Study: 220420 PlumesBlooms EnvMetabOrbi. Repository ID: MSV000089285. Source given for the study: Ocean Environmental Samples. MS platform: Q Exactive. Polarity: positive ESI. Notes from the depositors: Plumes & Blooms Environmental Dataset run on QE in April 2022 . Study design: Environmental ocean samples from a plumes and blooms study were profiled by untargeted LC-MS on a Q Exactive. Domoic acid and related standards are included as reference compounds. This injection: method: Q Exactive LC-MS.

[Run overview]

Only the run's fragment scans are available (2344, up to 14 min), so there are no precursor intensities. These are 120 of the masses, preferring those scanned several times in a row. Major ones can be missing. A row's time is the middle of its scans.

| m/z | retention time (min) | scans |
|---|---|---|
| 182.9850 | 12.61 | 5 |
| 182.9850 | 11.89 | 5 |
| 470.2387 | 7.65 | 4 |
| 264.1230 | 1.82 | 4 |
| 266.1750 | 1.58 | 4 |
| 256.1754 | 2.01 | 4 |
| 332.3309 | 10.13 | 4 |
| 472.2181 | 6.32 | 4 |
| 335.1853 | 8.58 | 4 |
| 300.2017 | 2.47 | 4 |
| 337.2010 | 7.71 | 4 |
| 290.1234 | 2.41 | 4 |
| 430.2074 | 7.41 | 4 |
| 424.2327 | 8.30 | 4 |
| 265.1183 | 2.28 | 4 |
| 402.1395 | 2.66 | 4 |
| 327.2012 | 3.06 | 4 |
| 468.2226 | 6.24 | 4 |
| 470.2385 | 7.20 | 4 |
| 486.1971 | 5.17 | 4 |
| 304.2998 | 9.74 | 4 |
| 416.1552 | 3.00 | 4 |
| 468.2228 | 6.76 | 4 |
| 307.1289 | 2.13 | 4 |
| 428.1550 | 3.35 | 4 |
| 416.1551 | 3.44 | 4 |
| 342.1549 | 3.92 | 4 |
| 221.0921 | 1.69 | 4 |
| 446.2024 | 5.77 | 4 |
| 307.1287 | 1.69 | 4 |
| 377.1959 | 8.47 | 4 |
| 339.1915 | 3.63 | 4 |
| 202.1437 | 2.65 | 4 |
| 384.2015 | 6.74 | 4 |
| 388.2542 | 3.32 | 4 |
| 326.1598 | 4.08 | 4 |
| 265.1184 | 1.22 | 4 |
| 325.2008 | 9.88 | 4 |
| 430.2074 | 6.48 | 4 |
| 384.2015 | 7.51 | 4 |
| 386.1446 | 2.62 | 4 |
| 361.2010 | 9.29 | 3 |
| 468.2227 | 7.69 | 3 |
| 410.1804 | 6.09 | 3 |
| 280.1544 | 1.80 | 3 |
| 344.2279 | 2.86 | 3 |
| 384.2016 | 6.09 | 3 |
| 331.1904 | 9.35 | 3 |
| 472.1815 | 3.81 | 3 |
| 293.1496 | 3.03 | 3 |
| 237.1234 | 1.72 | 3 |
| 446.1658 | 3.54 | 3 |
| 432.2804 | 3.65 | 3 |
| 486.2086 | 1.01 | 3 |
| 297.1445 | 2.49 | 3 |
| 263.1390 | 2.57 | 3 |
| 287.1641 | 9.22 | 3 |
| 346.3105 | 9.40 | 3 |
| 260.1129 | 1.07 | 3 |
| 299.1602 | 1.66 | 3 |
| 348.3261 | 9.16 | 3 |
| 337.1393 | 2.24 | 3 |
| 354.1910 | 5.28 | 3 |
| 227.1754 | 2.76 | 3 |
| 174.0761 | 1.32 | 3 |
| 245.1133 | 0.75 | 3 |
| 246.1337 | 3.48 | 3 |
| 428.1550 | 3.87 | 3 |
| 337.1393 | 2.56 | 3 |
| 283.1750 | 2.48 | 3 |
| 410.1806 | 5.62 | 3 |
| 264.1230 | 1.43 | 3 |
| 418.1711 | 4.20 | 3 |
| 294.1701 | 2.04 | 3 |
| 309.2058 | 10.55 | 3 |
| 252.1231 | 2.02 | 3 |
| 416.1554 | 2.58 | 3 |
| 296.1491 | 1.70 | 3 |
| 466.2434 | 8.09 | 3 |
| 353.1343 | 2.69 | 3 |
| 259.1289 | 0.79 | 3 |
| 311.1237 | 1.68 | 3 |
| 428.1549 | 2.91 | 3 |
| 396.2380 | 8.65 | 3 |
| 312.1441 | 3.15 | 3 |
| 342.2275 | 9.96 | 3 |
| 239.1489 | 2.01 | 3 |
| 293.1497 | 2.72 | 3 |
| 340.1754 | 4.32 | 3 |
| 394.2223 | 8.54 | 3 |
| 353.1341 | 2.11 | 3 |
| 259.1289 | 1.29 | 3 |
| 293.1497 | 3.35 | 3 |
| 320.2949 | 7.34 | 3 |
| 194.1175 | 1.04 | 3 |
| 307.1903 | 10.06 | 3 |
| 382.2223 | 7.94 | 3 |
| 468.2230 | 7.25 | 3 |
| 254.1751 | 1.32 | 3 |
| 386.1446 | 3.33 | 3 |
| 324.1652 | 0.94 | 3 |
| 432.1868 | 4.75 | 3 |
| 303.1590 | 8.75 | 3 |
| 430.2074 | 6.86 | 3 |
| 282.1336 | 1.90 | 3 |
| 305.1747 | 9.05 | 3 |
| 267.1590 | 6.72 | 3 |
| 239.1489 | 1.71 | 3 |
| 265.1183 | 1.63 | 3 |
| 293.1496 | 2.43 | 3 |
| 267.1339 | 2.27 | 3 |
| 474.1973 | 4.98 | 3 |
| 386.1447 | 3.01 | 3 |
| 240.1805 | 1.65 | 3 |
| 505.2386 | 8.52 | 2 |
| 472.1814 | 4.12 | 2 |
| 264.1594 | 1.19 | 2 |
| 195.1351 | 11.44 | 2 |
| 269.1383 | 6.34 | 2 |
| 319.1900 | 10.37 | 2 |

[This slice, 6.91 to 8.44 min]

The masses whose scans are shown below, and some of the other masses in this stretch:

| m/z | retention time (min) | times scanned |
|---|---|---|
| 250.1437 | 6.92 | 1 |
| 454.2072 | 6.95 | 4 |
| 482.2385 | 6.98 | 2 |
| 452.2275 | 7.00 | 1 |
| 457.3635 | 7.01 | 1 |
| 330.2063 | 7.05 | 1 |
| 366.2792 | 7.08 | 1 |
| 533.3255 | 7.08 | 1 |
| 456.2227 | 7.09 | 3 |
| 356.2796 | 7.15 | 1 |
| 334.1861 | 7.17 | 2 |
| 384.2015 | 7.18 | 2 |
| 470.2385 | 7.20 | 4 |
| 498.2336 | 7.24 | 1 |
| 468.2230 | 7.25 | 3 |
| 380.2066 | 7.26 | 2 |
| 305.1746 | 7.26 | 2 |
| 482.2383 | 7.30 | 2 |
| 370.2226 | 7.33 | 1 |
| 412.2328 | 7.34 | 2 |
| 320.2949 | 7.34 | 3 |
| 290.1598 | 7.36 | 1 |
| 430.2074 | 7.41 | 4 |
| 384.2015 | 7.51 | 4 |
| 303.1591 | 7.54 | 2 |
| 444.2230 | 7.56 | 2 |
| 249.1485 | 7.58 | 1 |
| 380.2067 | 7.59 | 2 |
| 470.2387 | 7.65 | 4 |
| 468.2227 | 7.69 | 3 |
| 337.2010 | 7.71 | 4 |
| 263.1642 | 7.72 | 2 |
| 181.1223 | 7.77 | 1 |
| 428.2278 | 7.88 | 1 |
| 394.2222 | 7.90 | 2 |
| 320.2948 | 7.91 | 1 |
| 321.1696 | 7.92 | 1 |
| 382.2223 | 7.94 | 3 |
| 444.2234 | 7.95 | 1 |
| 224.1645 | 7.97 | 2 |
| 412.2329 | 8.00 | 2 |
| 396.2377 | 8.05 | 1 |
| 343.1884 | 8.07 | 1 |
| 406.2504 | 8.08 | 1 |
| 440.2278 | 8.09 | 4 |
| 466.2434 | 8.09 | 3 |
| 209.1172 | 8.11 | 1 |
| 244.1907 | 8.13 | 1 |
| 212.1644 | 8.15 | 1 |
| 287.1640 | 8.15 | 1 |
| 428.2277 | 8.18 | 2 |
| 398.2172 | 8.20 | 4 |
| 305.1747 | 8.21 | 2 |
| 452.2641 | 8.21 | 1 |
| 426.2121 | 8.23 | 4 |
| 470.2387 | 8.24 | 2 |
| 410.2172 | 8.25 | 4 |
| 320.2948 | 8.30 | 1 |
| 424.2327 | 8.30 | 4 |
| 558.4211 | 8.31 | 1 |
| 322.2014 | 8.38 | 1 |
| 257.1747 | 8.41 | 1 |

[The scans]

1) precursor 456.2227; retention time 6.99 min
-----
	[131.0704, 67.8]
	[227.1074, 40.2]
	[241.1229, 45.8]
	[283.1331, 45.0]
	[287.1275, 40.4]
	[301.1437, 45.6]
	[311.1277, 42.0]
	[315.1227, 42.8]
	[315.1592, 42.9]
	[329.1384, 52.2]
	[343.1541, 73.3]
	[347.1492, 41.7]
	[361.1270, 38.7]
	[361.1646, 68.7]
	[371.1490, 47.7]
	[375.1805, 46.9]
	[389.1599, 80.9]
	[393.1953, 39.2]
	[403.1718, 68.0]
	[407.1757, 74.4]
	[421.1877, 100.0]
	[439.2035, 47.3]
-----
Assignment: Likely formula C22H30O9 ([M+NH4]+, ion C22H34NO9+).
Assigned peaks: 389.1599 C21H25O7+ | 375.1805 C21H27O6+ | 371.1490 C21H23O6+ | 361.1646 C20H25O6+ | 347.1492 C19H23O6+ | 343.1541 C20H23O5+ | 329.1384 C19H21O5+ | 315.1592 C19H23O4+ | 311.1277 C19H19O4+ | 241.1229 C16H17O2+ | 227.1074 C15H15O2+ | 131.0704 C6H11O3+

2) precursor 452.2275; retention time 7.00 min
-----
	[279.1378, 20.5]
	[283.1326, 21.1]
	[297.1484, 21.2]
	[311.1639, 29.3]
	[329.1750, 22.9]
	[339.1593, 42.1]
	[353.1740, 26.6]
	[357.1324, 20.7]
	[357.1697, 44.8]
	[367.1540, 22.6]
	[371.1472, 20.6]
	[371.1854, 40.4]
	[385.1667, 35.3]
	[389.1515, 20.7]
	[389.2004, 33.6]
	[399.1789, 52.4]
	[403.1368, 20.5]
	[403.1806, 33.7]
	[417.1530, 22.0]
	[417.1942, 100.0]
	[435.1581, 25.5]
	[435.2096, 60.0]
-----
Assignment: Likely formula C23H30O8 ([M+NH4]+, ion C23H34NO8+).

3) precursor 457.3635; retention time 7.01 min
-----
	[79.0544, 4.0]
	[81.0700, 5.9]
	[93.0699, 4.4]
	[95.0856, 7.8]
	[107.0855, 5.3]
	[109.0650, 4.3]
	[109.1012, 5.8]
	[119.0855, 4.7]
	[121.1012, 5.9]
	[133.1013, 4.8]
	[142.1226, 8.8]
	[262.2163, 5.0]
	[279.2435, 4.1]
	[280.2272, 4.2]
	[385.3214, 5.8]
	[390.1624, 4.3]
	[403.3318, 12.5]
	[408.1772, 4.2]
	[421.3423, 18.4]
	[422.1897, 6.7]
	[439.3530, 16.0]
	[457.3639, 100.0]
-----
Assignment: Likely formula C25H48N2O5 ([M+H]+, ion C25H49N2O5+).
Assigned peaks: 457.3639 C25H49N2O5+ (precursor) | 439.3530 C25H47N2O4+ (H2O lost) | 421.3423 C25H45N2O3+ (2 H2O lost) | 403.3318 C25H43N2O2+ (3 H2O lost) | 385.3214 C25H41N2O+ | 280.2272 C17H30NO2+ (C8H19NO3 lost) | 279.2435 C17H31N2O+ (C8H18O4 lost) | 142.1226 C8H16NO+ | 133.1013 C10H13+ | 121.1012 C9H13+ | 119.0855 C9H11+ | 109.1012 C8H13+ | 109.0650 C7H9O+ | 107.0855 C8H11+ | 95.0856 C7H11+ | 93.0699 C7H9+ | 81.0700 C6H9+ | 79.0544 C6H7+

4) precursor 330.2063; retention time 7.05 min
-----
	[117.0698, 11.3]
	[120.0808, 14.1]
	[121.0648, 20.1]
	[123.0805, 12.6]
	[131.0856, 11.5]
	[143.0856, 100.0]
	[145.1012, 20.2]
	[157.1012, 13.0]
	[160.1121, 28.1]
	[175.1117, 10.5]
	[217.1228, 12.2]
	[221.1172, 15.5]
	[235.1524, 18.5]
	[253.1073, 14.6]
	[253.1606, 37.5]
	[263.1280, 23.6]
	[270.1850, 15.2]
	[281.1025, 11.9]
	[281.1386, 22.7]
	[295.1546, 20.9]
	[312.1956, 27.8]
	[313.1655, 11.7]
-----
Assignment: Ion formula C20H28NO3+; adduct and structure open.
Assigned peaks: 312.1956 C20H26NO2+ (H2O lost) | 270.1850 C18H24NO+ (C2H4O2 lost) | 221.1172 C13H17O3+ (C7H11N lost) | 217.1228 C14H17O2+ (C6H11NO lost) | 175.1117 C12H15O+ (C8H13NO2 lost) | 160.1121 C11H14N+ (C9H14O3 lost) | 157.1012 C12H13+ (C8H15NO3 lost) | 145.1012 C11H13+ (C9H15NO3 lost) | 143.0856 C11H11+ (C9H17NO3 lost) | 131.0856 C10H11+ (C10H17NO3 lost) | 123.0805 C8H11O+ | 121.0648 C8H9O+ | 120.0808 C8H10N+ | 117.0698 C9H9+

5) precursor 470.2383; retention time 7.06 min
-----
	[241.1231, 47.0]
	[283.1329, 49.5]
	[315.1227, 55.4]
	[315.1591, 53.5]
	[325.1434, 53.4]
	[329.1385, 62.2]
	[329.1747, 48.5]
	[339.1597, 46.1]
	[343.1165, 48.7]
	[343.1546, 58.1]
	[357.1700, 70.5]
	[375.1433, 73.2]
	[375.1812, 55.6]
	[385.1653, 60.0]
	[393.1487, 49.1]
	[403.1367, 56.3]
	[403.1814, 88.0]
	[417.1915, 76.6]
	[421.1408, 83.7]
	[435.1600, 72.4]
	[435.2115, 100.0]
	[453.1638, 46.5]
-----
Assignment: Ion formula C23H36NO9+; adduct and structure open.

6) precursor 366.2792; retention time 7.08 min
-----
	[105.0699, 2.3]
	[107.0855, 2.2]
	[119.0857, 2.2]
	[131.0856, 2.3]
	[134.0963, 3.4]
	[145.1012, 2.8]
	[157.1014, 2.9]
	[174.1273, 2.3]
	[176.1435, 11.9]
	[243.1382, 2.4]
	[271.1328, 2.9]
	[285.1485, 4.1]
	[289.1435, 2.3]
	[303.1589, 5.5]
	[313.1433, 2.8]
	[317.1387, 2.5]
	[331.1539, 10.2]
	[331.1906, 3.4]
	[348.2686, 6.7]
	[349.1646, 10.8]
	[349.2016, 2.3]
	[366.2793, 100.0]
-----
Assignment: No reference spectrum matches. No confident formula. Mass differences fit H2O to 348.2686. Small ions: 174.1273 C12H16N+, 157.1014 C12H13+, 145.1012 C11H13+, 134.0963 C9H12N+, 131.0856 C10H11+, 119.0857 C9H11+, 107.0855 C8H11+, 105.0699 C8H9+.

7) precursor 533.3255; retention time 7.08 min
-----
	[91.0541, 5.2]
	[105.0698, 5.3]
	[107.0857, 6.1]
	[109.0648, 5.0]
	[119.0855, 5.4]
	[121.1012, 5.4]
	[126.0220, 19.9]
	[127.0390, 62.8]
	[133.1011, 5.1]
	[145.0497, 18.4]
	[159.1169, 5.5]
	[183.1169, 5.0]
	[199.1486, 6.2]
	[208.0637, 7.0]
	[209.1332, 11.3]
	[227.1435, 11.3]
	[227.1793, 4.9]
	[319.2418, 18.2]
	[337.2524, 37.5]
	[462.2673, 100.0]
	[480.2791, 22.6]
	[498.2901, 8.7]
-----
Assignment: Formula C26H45NO7S, ion [M+NH4]+. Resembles Taurocholic acid (CC(CCC(=O)NCCS(=O)(=O)O)C1CCC2C3C(O)CC4CC(O)CCC4(C)C3CC(O)C12C) but not peak for peak; possibly an isomer.
Assigned peaks: 480.2791 C26H42NO5S+ (2 H2O + NH3 lost) | 462.2673 C26H40NO4S+ | 227.1793 C17H23+ | 227.1435 C16H19O+ | 209.1332 C16H17+ | 208.0637 C7H14NO4S+ | 199.1486 C15H19+ | 159.1169 C12H15+ | 133.1011 C10H13+ | 126.0220 C2H8NO3S+ | 119.0855 C9H11+ | 107.0857 C8H11+ | 105.0698 C8H9+

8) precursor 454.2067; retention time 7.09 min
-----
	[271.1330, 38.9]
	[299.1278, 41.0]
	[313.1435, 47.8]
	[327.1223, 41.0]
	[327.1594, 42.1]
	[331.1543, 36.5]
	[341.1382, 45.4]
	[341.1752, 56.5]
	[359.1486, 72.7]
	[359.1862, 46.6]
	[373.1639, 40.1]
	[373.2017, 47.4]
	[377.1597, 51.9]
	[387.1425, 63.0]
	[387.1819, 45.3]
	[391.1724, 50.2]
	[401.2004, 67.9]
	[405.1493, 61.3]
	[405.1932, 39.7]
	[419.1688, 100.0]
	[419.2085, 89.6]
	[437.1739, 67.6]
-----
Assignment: Likely formula C22H28O9 ([M+NH4]+, ion C22H32NO9+).
Assigned peaks: 377.1597 C20H25O7+ (C2H7NO2 lost) | 373.1639 C21H25O6+ | 359.1862 C21H27O5+ (CH5NO4 lost) | 359.1486 C20H23O6+ | 341.1752 C21H25O4+ | 341.1382 C20H21O5+ | 331.1543 C19H23O5+ (C3H9NO4 lost) | 327.1594 C20H23O4+ | 327.1223 C19H19O5+ | 313.1435 C19H21O4+ | 271.1330 C17H19O3+ (C5H13NO6 lost)

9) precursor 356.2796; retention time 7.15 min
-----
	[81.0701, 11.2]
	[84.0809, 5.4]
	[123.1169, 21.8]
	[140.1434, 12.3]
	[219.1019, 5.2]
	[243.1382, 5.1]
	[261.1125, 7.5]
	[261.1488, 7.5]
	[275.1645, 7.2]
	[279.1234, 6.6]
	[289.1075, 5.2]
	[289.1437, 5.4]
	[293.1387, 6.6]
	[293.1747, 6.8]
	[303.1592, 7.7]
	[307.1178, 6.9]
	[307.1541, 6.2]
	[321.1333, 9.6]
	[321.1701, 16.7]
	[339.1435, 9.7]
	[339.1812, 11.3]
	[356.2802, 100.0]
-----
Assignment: Ion formula C20H38NO4+; adduct and structure open. This scan alone may not settle the call.

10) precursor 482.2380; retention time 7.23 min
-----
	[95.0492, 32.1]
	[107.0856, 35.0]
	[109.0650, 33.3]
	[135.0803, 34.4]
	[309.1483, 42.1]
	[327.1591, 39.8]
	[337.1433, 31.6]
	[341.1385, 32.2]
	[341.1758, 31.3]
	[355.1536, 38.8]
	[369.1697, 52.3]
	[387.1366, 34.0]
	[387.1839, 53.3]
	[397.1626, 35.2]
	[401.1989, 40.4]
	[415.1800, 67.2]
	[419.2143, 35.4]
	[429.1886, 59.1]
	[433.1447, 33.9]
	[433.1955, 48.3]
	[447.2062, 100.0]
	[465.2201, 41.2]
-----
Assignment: Ion formula C24H36NO9+; adduct and structure open.

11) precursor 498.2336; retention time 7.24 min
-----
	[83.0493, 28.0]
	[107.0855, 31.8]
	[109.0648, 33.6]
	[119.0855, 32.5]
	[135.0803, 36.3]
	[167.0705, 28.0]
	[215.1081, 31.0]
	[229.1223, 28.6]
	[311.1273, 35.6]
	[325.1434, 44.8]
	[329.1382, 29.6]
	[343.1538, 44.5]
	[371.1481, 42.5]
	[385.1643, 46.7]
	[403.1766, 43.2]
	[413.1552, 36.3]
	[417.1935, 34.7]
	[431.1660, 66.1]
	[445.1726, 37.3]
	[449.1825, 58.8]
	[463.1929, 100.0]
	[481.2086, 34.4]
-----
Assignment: Likely formula C24H32O10 ([M+NH4]+, ion C24H36NO10+).
Assigned peaks: 385.1643 C22H25O6+ | 371.1481 C21H23O6+ | 229.1223 C15H17O2+ | 167.0705 C9H11O3+ | 135.0803 C9H11O+ | 119.0855 C9H11+ | 109.0648 C7H9O+ | 107.0855 C8H11+ | 83.0493 C5H7O+

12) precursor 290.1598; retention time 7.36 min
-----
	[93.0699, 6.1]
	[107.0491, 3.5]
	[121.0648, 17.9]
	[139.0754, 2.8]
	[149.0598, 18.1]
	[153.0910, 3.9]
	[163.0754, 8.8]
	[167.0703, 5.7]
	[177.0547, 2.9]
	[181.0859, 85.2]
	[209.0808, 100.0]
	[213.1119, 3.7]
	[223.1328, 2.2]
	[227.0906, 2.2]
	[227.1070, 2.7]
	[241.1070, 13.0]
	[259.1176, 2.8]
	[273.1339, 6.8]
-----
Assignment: Likely formula C13H20O6 ([M+NH4]+, ion C13H24NO6+).
Possible structures for C13H20O6 [M+NH4]+ (probability): 11% trimethyl hept-4-ene-1,1,7-tricarboxylate, COC(=O)CCC=CCCC(C(=O)OC)C(=O)OC | 3% C=C(C(=O)OC)C(CCCCC(=O)OC)C(=O)OC (in silico) | 86% something else
Assigned peaks: 273.1339 C13H21O6+ (NH3 lost) | 241.1070 C12H17O5+ | 209.0808 C11H13O4+ | 181.0859 C10H13O3+ | 163.0754 C10H11O2+ | 149.0598 C9H9O2+ | 121.0648 C8H9O+ | 93.0699 C7H9+ (C6H15NO6 lost)

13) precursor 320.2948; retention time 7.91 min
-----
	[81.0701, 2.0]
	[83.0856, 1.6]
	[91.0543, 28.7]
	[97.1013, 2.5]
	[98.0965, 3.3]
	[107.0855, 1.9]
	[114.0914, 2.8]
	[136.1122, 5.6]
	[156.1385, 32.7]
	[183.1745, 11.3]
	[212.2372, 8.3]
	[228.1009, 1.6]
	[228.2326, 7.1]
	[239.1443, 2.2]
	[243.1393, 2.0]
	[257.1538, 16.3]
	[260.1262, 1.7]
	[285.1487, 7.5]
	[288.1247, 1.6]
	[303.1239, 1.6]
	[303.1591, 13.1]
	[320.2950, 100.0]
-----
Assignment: Best ion formula, uncertain: C21H38NO+.
Assigned peaks: 320.2950 C21H38NO+ (precursor) | 228.2326 C14H30NO+ (C7H8 lost) | 212.2372 C14H30N+ (C7H8O lost) | 183.1745 C12H23O+ (C9H15N lost) | 156.1385 C9H18NO+ (C12H20 lost) | 136.1122 C9H14N+ (C12H24O lost) | 114.0914 C6H12NO+ | 107.0855 C8H11+ | 98.0965 C6H12N+ | 97.1013 C7H13+ | 91.0543 C7H7+ | 83.0856 C6H11+ | 81.0701 C6H9+

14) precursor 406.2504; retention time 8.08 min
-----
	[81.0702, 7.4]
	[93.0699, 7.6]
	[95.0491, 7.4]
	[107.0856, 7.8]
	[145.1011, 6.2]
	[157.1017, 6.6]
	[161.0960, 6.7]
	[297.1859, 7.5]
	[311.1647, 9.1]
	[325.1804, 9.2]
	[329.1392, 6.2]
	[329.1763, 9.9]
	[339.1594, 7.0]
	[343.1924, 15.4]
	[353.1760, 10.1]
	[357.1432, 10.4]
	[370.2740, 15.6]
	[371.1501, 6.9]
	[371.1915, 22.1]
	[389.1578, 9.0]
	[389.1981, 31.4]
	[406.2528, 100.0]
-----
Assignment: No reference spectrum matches. No confident formula. Mass differences fit HCl to 370.2740. Small ions: 157.1017 C12H13+, 145.1011 C11H13+, 107.0856 C8H11+, 95.0491 C6H7O+, 93.0699 C7H9+, 81.0702 C6H9+.

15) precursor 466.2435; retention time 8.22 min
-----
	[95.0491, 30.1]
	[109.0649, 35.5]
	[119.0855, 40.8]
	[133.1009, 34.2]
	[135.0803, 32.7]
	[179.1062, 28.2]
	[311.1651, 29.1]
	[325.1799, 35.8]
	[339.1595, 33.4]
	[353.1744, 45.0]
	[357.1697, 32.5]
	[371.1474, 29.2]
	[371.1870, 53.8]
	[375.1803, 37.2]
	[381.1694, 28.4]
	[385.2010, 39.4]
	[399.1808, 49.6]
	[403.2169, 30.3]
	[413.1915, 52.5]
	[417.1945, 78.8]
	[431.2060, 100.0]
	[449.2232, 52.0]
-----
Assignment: Likely formula C24H32O8 ([M+NH4]+, ion C24H36NO8+).
Assigned peaks: 431.2060 C24H31O7+ (H2O + NH3 lost) | 399.1808 C23H27O6+ | 385.2010 C23H29O5+ | 381.1694 C23H25O5+ | 375.1803 C21H27O6+ (C3H9NO2 lost) | 357.1697 C21H25O5+ | 353.1744 C22H25O4+ | 339.1595 C21H23O4+ | 325.1799 C21H25O3+ | 179.1062 C11H15O2+ | 135.0803 C9H11O+ | 133.1009 C10H13+ | 119.0855 C9H11+ | 109.0649 C7H9O+ | 95.0491 C6H7O+

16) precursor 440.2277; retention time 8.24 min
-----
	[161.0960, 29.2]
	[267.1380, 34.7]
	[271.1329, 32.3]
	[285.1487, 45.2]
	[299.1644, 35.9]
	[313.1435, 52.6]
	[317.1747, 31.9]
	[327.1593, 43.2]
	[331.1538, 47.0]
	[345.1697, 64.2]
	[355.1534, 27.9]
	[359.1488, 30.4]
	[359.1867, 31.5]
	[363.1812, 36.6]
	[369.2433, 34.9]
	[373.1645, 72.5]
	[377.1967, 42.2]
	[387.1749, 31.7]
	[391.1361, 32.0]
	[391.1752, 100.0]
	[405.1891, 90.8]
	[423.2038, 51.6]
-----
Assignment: Likely formula C22H30O8 ([M+NH4]+, ion C22H34NO8+).
Assigned peaks: 391.1752 C21H27O7+ | 377.1967 C21H29O6+ (CH5NO2 lost) | 373.1645 C21H25O6+ | 363.1812 C20H27O6+ (C2H7NO2 lost) | 359.1488 C20H23O6+ | 355.1534 C21H23O5+ | 345.1697 C20H25O5+ | 331.1538 C19H23O5+ | 327.1593 C20H23O4+ | 317.1747 C19H25O4+ (C3H9NO4 lost) | 313.1435 C19H21O4+ | 299.1644 C19H23O3+ | 161.0960 C11H13O+

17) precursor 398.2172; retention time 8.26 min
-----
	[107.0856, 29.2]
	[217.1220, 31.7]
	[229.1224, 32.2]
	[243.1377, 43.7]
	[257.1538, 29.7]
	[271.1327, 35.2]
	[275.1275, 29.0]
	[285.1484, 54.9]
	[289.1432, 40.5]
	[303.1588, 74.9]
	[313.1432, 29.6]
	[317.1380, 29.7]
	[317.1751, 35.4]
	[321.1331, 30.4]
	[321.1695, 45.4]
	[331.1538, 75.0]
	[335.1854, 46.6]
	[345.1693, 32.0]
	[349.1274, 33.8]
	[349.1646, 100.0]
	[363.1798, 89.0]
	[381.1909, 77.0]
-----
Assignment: Likely formula C20H28O7 ([M+NH4]+, ion C20H32NO7+).
Assigned peaks: 381.1909 C20H29O7+ (NH3 lost) | 363.1798 C20H27O6+ (H2O + NH3 lost) | 349.1646 C19H25O6+ | 345.1693 C20H25O5+ (2 H2O + NH3 lost) | 335.1854 C19H27O5+ (CH5NO2 lost) | 331.1538 C19H23O5+ | 321.1695 C18H25O5+ (C2H7NO2 lost) | 321.1331 C17H21O6+ | 317.1751 C19H25O4+ | 317.1380 C18H21O5+ | 313.1432 C19H21O4+ | 303.1588 C18H23O4+ | 289.1432 C17H21O4+ | 285.1484 C18H21O3+ | 271.1327 C17H19O3+ | 257.1538 C17H21O2+ | 217.1220 C14H17O2+ (C6H15NO5 lost) | 107.0856 C8H11+

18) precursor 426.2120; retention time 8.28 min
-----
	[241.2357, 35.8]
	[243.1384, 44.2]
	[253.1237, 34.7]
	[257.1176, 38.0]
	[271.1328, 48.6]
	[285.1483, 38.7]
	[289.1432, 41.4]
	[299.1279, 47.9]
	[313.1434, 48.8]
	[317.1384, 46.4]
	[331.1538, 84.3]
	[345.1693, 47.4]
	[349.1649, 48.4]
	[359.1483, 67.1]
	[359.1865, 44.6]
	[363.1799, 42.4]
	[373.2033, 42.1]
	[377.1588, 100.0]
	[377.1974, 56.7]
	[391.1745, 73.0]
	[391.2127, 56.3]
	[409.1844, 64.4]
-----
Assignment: Likely formula C21H28O8 ([M+NH4]+, ion C21H32NO8+).
Assigned peaks: 391.1745 C21H27O7+ (H2O + NH3 lost) | 377.1588 C20H25O7+ | 363.1799 C20H27O6+ (CH5NO2 lost) | 359.1483 C20H23O6+ | 349.1649 C19H25O6+ (C2H7NO2 lost) | 345.1693 C20H25O5+ | 331.1538 C19H23O5+ | 317.1384 C18H21O5+ | 313.1434 C19H21O4+ | 299.1279 C18H19O4+ | 289.1432 C17H21O4+ (C4H11NO4 lost) | 285.1483 C18H21O3+ | 243.1384 C16H19O2+ (C5H13NO6 lost)

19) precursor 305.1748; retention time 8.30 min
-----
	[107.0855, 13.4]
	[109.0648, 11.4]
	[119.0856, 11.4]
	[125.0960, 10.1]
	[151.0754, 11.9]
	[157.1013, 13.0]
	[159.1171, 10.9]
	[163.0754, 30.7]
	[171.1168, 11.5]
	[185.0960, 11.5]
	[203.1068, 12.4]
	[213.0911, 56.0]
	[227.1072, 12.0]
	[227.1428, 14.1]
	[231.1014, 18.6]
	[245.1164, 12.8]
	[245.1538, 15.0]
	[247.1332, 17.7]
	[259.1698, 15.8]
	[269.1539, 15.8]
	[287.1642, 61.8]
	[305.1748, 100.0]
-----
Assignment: Ion formula C18H25O4+; adduct and structure open.
Assigned peaks: 305.1748 C18H25O4+ (precursor) | 287.1642 C18H23O3+ (H2O lost) | 269.1539 C18H21O2+ (2 H2O lost) | 259.1698 C17H23O2+ (CH2O2 lost) | 247.1332 C15H19O3+ (C3H6O lost) | 245.1538 C16H21O2+ (C2H4O2 lost) | 245.1164 C15H17O3+ (C3H8O lost) | 231.1014 C14H15O3+ (C4H10O lost) | 227.1428 C16H19O+ (C2H6O3 lost) | 227.1072 C15H15O2+ | 203.1068 C13H15O2+ (C5H10O2 lost) | 185.0960 C13H13O+ (C5H12O3 lost) | 171.1168 C13H15+ (C5H10O4 lost) | 163.0754 C10H11O2+ (C8H14O2 lost) | 159.1171 C12H15+ (C6H10O4 lost) | 157.1013 C12H13+ (C6H12O4 lost) | 151.0754 C9H11O2+ (C9H14O2 lost) | 125.0960 C8H13O+ (C10H12O3 lost) | 119.0856 C9H11+ (C9H14O4 lost) | 109.0648 C7H9O+ (C11H16O3 lost) | 107.0855 C8H11+ (C10H14O4 lost)

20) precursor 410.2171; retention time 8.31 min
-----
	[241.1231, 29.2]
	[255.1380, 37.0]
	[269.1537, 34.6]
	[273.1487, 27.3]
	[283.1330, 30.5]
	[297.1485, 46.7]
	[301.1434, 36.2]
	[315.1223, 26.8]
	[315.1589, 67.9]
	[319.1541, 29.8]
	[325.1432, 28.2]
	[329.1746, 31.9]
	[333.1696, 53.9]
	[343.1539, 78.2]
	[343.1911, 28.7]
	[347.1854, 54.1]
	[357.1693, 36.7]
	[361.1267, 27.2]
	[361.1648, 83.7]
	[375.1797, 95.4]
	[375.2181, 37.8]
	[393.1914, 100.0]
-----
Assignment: Likely formula C21H28O7 ([M+NH4]+, ion C21H32NO7+).
Assigned peaks: 393.1914 C21H29O7+ (NH3 lost) | 375.1797 C21H27O6+ (H2O + NH3 lost) | 361.1648 C20H25O6+ | 357.1693 C21H25O5+ (2 H2O + NH3 lost) | 347.1854 C20H27O5+ (CH5NO2 lost) | 343.1539 C20H23O5+ | 333.1696 C19H25O5+ (C2H7NO2 lost) | 329.1746 C20H25O4+ | 325.1432 C20H21O4+ | 319.1541 C18H23O5+ (C3H9NO2 lost) | 315.1589 C19H23O4+ | 315.1223 C18H19O5+ | 301.1434 C18H21O4+ | 297.1485 C19H21O3+ | 283.1330 C18H19O3+ | 273.1487 C17H21O3+ (C4H11NO4 lost) | 269.1537 C18H21O2+

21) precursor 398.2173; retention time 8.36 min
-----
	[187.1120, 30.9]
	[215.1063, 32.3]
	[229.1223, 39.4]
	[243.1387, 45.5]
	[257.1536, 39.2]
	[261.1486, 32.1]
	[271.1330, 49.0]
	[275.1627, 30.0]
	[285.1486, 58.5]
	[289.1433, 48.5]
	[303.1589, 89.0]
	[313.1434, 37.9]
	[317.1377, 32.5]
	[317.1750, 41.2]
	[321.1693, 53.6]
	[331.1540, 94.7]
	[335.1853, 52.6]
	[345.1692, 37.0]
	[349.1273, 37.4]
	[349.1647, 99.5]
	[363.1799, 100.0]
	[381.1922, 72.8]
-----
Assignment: Likely formula C20H28O7 ([M+NH4]+, ion C20H32NO7+).
Assigned peaks: 363.1799 C20H27O6+ (H2O + NH3 lost) | 349.1647 C19H25O6+ | 345.1692 C20H25O5+ (2 H2O + NH3 lost) | 335.1853 C19H27O5+ (CH5NO2 lost) | 331.1540 C19H23O5+ | 321.1693 C18H25O5+ (C2H7NO2 lost) | 317.1750 C19H25O4+ | 317.1377 C18H21O5+ | 313.1434 C19H21O4+ | 303.1589 C18H23O4+ | 289.1433 C17H21O4+ | 285.1486 C18H21O3+ | 271.1330 C17H19O3+ | 261.1486 C16H21O3+ (C4H11NO4 lost) | 257.1536 C17H21O2+ | 215.1063 C14H15O2+ | 187.1120 C13H15O+

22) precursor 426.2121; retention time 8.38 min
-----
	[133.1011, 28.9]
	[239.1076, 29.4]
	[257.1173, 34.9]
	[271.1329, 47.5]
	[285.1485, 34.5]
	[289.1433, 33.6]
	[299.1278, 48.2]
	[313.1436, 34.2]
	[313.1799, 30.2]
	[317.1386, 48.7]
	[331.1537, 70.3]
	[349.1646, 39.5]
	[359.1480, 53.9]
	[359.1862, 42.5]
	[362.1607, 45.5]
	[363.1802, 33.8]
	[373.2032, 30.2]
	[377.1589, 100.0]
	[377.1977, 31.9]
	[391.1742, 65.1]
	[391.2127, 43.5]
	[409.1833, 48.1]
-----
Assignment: Ion formula C21H32NO8+; adduct and structure open.
Assigned peaks: 391.1742 C21H27O7+ (H2O + NH3 lost) | 377.1589 C20H25O7+ | 363.1802 C20H27O6+ (CH5NO2 lost) | 362.1607 C19H24NO6+ | 359.1480 C20H23O6+ | 349.1646 C19H25O6+ (C2H7NO2 lost) | 331.1537 C19H23O5+ | 317.1386 C18H21O5+ | 313.1799 C20H25O3+ | 313.1436 C19H21O4+ | 299.1278 C18H19O4+ | 289.1433 C17H21O4+ (C4H11NO4 lost) | 285.1485 C18H21O3+ | 133.1011 C10H13+

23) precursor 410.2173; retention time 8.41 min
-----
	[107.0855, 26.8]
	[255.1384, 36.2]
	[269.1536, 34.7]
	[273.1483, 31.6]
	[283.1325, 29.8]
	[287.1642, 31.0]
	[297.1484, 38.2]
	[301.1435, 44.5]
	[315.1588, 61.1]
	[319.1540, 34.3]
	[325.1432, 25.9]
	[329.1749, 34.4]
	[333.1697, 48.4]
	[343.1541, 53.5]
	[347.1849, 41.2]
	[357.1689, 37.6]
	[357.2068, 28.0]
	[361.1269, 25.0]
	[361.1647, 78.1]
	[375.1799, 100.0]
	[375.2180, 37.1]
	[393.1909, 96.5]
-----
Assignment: Likely formula C21H28O7 ([M+NH4]+, ion C21H32NO7+).
Assigned peaks: 393.1909 C21H29O7+ (NH3 lost) | 375.1799 C21H27O6+ (H2O + NH3 lost) | 361.1647 C20H25O6+ | 357.1689 C21H25O5+ (2 H2O + NH3 lost) | 347.1849 C20H27O5+ (CH5NO2 lost) | 343.1541 C20H23O5+ | 333.1697 C19H25O5+ (C2H7NO2 lost) | 329.1749 C20H25O4+ | 325.1432 C20H21O4+ | 319.1540 C18H23O5+ (C3H9NO2 lost) | 315.1588 C19H23O4+ | 301.1435 C18H21O4+ | 297.1484 C19H21O3+ | 287.1642 C18H23O3+ (C3H9NO4 lost) | 283.1325 C18H19O3+ | 273.1483 C17H21O3+ (C4H11NO4 lost) | 269.1536 C18H21O2+ | 107.0855 C8H11+

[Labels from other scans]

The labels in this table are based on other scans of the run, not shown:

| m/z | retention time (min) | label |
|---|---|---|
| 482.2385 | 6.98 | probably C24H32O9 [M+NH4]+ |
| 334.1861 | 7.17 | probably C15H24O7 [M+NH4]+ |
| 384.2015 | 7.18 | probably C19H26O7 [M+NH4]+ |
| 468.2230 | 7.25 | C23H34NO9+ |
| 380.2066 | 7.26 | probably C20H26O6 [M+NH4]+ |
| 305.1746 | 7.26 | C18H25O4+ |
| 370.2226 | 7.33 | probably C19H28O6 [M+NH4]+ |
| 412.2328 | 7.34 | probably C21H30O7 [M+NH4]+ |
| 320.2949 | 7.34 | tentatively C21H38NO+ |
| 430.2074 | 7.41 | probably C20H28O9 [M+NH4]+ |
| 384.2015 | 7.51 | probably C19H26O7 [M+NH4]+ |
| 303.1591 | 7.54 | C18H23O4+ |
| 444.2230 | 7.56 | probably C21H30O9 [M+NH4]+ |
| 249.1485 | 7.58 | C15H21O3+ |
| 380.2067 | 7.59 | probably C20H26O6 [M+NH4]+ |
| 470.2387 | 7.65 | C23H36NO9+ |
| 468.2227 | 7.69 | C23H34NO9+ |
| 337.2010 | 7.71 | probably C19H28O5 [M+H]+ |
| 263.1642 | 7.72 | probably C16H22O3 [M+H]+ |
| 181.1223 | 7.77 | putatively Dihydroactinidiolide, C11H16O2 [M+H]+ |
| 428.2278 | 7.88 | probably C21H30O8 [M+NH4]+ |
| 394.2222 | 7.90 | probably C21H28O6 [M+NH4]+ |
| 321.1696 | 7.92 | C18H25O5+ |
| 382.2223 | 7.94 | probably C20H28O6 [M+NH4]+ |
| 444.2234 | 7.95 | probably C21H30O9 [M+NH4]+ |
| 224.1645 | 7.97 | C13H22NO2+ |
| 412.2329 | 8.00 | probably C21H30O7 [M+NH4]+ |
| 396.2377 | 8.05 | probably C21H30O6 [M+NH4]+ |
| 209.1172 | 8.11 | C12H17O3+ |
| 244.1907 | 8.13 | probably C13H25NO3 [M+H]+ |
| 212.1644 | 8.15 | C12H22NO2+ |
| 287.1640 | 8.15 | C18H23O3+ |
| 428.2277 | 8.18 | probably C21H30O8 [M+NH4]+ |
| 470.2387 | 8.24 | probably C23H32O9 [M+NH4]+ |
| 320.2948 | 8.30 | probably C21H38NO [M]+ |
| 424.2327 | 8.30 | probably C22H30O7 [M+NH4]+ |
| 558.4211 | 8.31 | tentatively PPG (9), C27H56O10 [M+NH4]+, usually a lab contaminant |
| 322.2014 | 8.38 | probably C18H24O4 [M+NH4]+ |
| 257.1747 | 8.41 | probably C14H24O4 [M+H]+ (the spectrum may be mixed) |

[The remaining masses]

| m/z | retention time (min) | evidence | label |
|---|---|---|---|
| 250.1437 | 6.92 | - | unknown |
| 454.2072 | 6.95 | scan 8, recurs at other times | probably C22H28O9 [M+NH4]+ (perhaps background, or a peak's tail) |
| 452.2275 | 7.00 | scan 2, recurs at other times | probably C23H30O8 [M+NH4]+ (perhaps background, or a peak's tail) |
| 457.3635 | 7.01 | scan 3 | probably C25H48N2O5 [M+H]+ |
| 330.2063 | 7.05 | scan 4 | C20H28NO3+ |
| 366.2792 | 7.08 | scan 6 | unknown |
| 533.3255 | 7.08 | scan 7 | tentatively Taurocholic acid or an isomer, C26H45NO7S [M+NH4]+ |
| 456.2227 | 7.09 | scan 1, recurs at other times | probably C22H30O9 [M+NH4]+ (perhaps background, or a peak's tail) |
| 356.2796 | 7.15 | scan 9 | probably C20H38NO4+ |
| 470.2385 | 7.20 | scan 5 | probably C23H36NO9+ |
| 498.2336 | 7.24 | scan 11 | probably C24H32O10 [M+NH4]+ |
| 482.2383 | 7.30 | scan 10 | probably C24H36NO9+ |
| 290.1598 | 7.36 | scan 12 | probably C13H20O6 [M+NH4]+ |
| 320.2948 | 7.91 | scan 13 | tentatively C21H38NO+ |
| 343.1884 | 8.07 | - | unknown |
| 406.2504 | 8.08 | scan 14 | unknown |
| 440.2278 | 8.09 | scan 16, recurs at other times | probably C22H30O8 [M+NH4]+ (perhaps background, or a peak's tail) |
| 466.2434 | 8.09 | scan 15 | probably C24H32O8 [M+NH4]+ |
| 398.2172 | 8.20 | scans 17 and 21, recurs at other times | probably C20H28O7 [M+NH4]+ (perhaps background, or a peak's tail) |
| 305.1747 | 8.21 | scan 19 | C18H25O4+ |
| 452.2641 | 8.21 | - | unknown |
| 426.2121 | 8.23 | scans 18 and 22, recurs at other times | probably C21H28O8 [M+NH4]+ (perhaps background, or a peak's tail) |
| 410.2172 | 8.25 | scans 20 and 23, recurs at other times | probably C21H28O7 [M+NH4]+ (perhaps background, or a peak's tail) |